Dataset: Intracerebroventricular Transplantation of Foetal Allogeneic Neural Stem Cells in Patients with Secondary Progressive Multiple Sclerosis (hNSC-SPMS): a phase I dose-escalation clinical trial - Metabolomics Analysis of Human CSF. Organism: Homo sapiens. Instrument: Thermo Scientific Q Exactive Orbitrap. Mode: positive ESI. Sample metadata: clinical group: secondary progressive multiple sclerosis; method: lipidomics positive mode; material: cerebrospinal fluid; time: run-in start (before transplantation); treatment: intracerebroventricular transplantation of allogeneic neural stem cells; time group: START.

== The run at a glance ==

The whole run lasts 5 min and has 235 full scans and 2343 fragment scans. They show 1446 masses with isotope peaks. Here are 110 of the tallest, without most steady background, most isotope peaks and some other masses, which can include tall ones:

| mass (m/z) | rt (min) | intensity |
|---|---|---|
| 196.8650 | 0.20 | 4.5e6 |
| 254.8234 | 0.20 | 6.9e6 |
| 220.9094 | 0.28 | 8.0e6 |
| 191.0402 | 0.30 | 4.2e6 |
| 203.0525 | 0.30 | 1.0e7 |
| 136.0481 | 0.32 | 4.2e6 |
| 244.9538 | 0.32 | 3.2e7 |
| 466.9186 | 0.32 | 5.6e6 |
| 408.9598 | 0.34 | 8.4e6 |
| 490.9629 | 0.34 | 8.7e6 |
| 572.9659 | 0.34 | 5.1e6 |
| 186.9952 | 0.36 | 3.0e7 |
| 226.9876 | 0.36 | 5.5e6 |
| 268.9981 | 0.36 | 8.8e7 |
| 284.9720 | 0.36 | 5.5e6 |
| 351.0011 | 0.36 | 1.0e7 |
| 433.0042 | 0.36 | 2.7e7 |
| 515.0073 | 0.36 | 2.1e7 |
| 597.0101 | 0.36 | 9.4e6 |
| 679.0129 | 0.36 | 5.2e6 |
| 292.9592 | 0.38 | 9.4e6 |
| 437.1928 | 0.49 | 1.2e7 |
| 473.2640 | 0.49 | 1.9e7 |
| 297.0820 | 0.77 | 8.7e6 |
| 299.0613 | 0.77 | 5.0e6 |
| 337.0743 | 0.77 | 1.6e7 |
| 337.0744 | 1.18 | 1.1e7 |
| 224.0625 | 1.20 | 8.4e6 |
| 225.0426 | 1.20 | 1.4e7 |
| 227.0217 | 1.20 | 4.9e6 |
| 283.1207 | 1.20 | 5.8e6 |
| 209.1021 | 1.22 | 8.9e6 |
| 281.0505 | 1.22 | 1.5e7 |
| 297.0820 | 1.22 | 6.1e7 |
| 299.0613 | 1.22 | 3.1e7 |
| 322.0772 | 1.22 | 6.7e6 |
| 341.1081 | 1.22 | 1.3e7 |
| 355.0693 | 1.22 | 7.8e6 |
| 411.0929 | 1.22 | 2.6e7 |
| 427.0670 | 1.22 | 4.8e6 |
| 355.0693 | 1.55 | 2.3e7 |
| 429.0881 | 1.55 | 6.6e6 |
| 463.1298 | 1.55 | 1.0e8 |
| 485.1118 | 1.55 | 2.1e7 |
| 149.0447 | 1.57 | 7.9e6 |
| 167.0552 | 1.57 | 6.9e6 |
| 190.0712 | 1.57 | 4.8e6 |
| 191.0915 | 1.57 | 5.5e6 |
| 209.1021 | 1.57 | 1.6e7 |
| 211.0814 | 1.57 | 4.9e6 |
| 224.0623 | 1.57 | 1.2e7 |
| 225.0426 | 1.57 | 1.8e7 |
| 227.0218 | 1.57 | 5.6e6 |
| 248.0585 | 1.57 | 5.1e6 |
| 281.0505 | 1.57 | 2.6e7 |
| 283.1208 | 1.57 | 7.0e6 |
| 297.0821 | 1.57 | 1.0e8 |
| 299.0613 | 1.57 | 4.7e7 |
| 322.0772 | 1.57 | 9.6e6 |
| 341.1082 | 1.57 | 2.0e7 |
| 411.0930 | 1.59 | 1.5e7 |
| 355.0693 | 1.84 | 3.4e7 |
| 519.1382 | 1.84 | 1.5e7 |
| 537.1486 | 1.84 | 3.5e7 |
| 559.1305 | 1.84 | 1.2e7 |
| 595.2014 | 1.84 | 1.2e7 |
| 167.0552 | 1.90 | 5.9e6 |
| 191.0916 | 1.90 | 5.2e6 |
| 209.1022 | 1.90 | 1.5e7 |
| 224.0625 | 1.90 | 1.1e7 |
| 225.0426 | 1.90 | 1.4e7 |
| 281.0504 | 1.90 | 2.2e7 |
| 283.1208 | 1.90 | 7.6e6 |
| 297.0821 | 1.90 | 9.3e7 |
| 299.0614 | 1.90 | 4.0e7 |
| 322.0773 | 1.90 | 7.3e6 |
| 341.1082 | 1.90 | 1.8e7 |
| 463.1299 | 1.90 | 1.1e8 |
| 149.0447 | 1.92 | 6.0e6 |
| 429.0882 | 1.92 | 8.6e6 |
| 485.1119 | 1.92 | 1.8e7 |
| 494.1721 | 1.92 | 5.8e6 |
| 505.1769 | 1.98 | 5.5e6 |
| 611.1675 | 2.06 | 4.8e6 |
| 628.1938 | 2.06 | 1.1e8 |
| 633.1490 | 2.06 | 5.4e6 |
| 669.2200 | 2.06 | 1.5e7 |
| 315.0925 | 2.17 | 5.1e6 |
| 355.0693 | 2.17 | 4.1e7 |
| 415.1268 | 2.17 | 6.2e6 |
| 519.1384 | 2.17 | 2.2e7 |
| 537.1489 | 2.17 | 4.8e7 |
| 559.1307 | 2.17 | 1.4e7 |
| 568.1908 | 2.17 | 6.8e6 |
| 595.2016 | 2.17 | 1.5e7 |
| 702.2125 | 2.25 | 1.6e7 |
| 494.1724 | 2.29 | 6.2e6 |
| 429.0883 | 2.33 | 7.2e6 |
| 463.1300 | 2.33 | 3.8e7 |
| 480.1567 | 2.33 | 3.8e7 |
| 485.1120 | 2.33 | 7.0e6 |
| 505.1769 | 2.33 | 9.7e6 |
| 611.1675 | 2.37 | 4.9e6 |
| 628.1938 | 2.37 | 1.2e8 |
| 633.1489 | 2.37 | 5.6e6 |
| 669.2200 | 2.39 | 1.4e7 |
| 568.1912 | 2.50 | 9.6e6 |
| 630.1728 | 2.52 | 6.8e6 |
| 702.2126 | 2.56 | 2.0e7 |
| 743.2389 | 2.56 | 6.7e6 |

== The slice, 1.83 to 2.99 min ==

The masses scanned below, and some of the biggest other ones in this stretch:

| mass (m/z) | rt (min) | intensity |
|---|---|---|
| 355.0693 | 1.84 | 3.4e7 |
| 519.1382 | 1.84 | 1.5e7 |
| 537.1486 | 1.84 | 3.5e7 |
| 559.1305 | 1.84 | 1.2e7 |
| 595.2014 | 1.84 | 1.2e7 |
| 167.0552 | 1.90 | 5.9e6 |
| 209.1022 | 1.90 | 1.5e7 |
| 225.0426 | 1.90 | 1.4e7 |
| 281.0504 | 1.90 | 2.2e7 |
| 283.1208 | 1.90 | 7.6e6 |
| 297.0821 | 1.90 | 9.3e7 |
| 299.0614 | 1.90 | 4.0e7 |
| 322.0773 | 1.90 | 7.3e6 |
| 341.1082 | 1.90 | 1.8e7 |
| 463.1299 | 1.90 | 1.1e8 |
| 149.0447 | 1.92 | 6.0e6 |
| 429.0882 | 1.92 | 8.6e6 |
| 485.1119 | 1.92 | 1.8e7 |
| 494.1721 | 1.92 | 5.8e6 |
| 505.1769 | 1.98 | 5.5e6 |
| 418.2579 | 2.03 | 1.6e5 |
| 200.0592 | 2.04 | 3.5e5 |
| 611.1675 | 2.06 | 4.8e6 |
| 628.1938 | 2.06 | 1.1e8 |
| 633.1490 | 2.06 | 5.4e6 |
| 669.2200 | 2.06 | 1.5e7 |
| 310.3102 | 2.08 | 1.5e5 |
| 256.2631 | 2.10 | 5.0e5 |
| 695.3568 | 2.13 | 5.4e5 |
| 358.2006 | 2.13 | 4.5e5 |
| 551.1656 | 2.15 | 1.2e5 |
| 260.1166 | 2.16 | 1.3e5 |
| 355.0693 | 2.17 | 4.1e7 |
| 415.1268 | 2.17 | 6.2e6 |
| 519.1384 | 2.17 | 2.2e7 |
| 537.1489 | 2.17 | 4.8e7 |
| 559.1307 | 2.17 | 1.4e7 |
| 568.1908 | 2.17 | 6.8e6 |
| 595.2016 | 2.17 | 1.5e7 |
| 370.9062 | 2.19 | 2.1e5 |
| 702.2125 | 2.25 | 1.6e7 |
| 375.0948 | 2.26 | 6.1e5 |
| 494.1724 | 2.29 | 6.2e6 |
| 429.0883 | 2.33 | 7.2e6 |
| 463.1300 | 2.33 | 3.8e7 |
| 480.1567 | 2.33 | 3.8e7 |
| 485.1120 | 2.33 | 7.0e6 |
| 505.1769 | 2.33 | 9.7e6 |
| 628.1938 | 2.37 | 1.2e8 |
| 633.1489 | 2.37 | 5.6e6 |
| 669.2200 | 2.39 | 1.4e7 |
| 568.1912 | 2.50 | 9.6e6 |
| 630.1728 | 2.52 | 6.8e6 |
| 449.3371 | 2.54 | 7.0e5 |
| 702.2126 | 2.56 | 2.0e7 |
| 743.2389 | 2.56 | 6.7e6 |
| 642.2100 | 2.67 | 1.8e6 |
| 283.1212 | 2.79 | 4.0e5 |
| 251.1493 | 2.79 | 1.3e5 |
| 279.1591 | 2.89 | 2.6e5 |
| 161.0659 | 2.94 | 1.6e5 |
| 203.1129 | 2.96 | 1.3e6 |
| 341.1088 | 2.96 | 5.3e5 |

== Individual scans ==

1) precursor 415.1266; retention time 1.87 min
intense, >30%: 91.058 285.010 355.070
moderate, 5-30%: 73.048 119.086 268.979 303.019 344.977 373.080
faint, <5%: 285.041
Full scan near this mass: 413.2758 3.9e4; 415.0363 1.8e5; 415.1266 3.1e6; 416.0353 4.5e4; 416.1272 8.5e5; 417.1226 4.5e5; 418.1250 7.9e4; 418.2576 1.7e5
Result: Likely siloxane background ion.

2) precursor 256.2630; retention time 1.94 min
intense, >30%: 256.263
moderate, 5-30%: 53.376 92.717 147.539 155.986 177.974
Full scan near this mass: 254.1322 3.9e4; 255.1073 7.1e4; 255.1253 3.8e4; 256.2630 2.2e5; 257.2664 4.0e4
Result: Ion formula C16H34NO+; adduct and structure open. This scan alone may not settle the call.

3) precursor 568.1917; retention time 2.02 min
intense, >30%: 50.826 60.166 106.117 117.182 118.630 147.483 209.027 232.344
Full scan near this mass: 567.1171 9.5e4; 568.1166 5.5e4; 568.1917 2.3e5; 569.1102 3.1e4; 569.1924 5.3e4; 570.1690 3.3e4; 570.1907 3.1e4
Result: Likely siloxane background ion. This scan alone may not settle the call.

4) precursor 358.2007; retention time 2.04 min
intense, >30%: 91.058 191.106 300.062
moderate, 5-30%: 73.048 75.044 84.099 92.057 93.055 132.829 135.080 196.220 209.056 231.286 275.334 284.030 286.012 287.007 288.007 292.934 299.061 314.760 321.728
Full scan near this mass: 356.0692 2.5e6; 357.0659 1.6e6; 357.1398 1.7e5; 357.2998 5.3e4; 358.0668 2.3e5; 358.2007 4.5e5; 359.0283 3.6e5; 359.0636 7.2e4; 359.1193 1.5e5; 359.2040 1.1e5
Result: Ion formula C21H28NO4+; adduct and structure open. Much of the strong signal is not assigned to this ion.

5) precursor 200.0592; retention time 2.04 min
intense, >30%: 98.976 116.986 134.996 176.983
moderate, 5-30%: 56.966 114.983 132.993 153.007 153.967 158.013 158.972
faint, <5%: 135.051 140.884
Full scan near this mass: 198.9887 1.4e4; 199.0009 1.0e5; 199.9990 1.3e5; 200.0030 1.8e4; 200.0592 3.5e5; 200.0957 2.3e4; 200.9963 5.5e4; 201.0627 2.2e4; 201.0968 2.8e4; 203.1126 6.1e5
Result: Likely calcium adduct ion: CaC8H13N2Na+.

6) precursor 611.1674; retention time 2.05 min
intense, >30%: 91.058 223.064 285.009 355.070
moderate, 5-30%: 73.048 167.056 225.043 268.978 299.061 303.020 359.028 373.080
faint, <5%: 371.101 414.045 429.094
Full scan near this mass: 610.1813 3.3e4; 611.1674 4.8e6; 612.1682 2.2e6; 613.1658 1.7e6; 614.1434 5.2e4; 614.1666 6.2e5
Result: Likely siloxane background ion.

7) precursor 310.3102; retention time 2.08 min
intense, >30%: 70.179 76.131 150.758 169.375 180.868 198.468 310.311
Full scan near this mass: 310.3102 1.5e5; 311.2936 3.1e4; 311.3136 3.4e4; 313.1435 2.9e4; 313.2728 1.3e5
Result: Ion formula probably C20H40NO+. This scan alone may not settle the call. Much of the strong signal is not assigned to this ion.

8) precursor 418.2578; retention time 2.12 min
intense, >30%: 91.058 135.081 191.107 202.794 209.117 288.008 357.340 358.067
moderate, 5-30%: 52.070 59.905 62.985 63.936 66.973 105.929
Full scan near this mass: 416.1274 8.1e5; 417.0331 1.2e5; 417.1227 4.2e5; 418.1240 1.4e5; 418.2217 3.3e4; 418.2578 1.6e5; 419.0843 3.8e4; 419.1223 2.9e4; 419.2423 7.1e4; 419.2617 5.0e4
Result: Ion formula probably C24H36NO5+. This scan alone may not settle the call. Much of the strong signal is not assigned to this ion. The spectrum may be mixed.

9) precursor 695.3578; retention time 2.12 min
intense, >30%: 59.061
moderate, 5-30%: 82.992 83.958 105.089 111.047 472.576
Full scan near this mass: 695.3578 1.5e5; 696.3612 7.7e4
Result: Ion formula probably C35H57N2O8P2+. This ion alone may not settle the call.
Peak assignments:
- m/z 59.061 C2H7N2+

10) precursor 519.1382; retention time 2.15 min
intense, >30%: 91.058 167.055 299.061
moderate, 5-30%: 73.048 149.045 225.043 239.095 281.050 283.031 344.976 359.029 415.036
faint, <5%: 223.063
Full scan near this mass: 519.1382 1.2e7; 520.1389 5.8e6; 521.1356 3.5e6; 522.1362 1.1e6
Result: Likely siloxane background ion.

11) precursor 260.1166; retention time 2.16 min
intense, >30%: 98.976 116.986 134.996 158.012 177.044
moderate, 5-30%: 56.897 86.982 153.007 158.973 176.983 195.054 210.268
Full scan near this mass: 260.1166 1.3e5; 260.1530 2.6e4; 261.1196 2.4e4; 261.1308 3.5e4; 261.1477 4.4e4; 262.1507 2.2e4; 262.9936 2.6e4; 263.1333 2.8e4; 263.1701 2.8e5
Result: Likely calcium adduct ion: CaC10H22NO4+.

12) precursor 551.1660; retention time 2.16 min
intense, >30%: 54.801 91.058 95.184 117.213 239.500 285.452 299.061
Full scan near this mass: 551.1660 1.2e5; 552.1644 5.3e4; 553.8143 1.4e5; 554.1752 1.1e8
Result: Likely siloxane background ion.

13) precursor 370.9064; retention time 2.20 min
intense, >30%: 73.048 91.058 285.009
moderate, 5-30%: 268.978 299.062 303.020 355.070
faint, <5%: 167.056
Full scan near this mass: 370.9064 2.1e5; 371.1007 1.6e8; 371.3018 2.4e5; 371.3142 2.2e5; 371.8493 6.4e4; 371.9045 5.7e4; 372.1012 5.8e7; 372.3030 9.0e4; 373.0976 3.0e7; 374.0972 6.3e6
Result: Likely siloxane background ion. The spectrum may be mixed.

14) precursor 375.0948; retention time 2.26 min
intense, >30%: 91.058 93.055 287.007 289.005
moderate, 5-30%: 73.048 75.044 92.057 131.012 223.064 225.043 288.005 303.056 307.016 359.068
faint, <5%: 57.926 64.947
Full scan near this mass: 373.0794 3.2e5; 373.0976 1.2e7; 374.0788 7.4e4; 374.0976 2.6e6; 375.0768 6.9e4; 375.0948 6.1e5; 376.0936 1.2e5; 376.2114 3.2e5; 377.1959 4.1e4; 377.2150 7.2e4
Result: No confident match or formula.

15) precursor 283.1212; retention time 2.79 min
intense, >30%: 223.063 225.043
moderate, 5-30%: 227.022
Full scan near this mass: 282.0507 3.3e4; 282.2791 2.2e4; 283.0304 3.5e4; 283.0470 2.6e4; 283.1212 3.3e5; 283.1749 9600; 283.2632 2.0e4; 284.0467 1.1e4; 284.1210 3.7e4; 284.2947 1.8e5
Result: Likely siloxane background ion.

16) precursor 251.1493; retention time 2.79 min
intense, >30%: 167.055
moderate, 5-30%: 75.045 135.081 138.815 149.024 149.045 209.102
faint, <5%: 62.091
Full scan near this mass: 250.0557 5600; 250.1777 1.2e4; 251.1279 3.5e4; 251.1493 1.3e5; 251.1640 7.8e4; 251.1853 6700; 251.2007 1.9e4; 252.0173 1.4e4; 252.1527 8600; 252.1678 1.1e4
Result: No confident match or formula. The spectrum may be mixed.

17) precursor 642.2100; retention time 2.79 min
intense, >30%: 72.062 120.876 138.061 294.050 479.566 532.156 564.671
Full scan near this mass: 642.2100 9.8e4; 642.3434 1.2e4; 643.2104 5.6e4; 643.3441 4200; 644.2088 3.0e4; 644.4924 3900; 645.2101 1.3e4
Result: Likely siloxane background ion. This scan alone may not settle the call.

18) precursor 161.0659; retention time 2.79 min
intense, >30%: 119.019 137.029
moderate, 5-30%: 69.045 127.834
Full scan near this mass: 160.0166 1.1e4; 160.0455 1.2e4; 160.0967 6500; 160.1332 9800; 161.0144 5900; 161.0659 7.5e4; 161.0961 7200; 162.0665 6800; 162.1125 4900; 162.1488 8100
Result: Likely magnesium adduct ion: MgC5H13O4+. This scan alone may not settle the call.

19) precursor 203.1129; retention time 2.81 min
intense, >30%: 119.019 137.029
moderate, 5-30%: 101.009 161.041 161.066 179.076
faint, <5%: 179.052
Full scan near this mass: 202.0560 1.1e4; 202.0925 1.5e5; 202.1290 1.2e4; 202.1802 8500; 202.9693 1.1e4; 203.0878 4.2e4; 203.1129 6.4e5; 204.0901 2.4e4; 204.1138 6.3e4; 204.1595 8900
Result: Likely magnesium adduct ion: MgC8H19O4+.

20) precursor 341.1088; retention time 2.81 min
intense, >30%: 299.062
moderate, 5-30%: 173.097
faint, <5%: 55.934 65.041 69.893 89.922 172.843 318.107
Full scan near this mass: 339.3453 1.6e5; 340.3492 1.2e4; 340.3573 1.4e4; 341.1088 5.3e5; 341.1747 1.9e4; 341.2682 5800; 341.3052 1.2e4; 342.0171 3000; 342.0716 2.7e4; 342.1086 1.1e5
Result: Likely siloxane background ion.

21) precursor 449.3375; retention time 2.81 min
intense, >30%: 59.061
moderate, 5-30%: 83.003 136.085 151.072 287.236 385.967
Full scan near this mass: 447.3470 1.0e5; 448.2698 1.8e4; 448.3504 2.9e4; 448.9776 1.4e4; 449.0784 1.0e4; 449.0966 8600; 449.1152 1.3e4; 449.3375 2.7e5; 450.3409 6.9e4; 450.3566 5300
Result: Ion formula probably C26H45N2O4+. This scan alone may not settle the call.
Peak assignments:
- m/z 287.236 C20H31O+ loss of C6H14N2O3
- m/z 151.072 C4H11N2O4+
- m/z 59.061 C2H7N2+

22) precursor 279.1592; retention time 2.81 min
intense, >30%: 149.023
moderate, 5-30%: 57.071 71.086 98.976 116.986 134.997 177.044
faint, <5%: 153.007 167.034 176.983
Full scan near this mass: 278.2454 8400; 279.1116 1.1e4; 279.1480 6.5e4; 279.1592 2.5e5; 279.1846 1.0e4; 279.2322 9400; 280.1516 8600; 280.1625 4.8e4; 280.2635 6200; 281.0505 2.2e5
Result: [M+H]+ of C16H22O4; best candidate, uncertain: MEHP, CCCCC(CC)COC(=O)c1ccccc1C(=O)O. Class: Benzene and substituted derivatives.
Candidates for C16H22O4 [M+H]+, with the chance of each:
- MEHP, CCCCC(CC)COC(=O)c1ccccc1C(=O)O 0.55
- Dibutyl phthalate, CCCCOC(=O)c1ccccc1C(=O)OCCCC 0.08
- Octyl hydrogen phthalate, CCCCCCCCOC(=O)c1ccccc1C(=O)O 0.06
- Diisobutyl phthalate, CC(C)COC(=O)c1ccccc1C(=O)OCC(C)C 0.04
- something else 0.27
Peak assignments:
- m/z 149.023 C8H5O3+ loss of C8H18O
- m/z 71.086 C5H11+
- m/z 57.071 C4H9+

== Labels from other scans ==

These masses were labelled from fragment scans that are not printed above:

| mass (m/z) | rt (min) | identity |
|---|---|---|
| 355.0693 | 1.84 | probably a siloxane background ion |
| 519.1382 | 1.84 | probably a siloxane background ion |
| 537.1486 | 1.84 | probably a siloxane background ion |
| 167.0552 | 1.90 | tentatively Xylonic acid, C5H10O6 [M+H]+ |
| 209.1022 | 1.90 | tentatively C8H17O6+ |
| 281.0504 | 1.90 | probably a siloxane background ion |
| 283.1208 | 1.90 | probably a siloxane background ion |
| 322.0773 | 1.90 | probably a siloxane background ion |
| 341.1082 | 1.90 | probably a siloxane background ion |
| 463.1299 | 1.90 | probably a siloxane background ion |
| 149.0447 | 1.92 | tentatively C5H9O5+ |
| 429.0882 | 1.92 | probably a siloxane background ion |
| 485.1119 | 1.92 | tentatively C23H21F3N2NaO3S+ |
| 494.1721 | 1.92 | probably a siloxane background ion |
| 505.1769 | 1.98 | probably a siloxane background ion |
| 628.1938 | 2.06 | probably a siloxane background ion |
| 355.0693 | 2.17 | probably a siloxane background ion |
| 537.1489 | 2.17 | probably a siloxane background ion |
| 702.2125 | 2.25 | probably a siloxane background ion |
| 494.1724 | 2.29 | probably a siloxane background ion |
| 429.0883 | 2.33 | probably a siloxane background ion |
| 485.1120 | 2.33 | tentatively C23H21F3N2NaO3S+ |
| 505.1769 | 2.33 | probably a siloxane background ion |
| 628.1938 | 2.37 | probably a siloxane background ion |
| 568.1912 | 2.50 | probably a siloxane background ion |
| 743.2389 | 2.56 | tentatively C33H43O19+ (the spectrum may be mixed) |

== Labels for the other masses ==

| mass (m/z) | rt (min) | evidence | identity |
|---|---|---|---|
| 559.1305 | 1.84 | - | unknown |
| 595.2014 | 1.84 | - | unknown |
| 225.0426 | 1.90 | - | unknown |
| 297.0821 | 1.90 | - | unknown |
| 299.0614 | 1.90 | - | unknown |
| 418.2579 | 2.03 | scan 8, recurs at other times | tentatively C24H36NO5+ (the spectrum may be mixed) (perhaps background, or a peak's tail) |
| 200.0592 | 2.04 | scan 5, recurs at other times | probably a calcium adduct ion (perhaps background, or a peak's tail) |
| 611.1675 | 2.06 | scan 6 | probably a siloxane background ion |
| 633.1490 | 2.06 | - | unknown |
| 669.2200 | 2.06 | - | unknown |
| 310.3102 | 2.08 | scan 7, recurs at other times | tentatively C20H40NO+ (the spectrum may be mixed) (perhaps background, or a peak's tail) |
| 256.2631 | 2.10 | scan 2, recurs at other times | probably C16H34NO+ (perhaps background, or a peak's tail) |
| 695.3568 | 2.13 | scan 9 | tentatively C35H57N2O8P2+ |
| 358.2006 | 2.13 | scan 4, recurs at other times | probably C21H28NO4+ (the spectrum may be mixed) (perhaps background, or a peak's tail) |
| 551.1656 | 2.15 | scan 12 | probably a siloxane background ion |
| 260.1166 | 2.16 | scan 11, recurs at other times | probably a calcium adduct ion (perhaps background, or a peak's tail) |
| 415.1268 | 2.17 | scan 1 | probably a siloxane background ion |
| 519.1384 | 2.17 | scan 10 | probably a siloxane background ion |
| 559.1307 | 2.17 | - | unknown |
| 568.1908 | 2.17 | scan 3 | probably a siloxane background ion |
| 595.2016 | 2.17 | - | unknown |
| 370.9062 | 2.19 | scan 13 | probably a siloxane background ion |
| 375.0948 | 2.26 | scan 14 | unknown |
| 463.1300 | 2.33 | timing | probably [M+H]+ of the molecule that gives 485.1120 (tentatively C23H21F3N2O3S) |
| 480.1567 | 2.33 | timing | probably [M+NH4]+ of the molecule that gives 485.1120 (tentatively C23H21F3N2O3S) |
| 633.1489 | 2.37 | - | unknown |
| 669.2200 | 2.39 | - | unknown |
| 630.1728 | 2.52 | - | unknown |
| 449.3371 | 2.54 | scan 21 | tentatively C26H45N2O4+ |
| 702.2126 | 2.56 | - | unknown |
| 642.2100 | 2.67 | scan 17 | probably a siloxane background ion |
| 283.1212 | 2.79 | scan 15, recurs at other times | probably a siloxane background ion (perhaps background, or a peak's tail) |
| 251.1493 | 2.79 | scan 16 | unknown |
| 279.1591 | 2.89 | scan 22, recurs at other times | tentatively MEHP, C16H22O4 [M+H]+, usually a lab contaminant (perhaps background, or a peak's tail) |
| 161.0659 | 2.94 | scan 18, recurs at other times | probably a magnesium adduct ion (perhaps background, or a peak's tail) |
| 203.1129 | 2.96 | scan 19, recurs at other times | probably a magnesium adduct ion (perhaps background, or a peak's tail) |
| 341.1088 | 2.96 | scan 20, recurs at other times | probably a siloxane background ion (perhaps background, or a peak's tail) |

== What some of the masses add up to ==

- At 2.33 min, 3 masses probably come from one molecule, C23H21F3N2O3S: 485.1120 [M+Na]+, 463.1300 [M+H]+ and 480.1567 [M+NH4]+.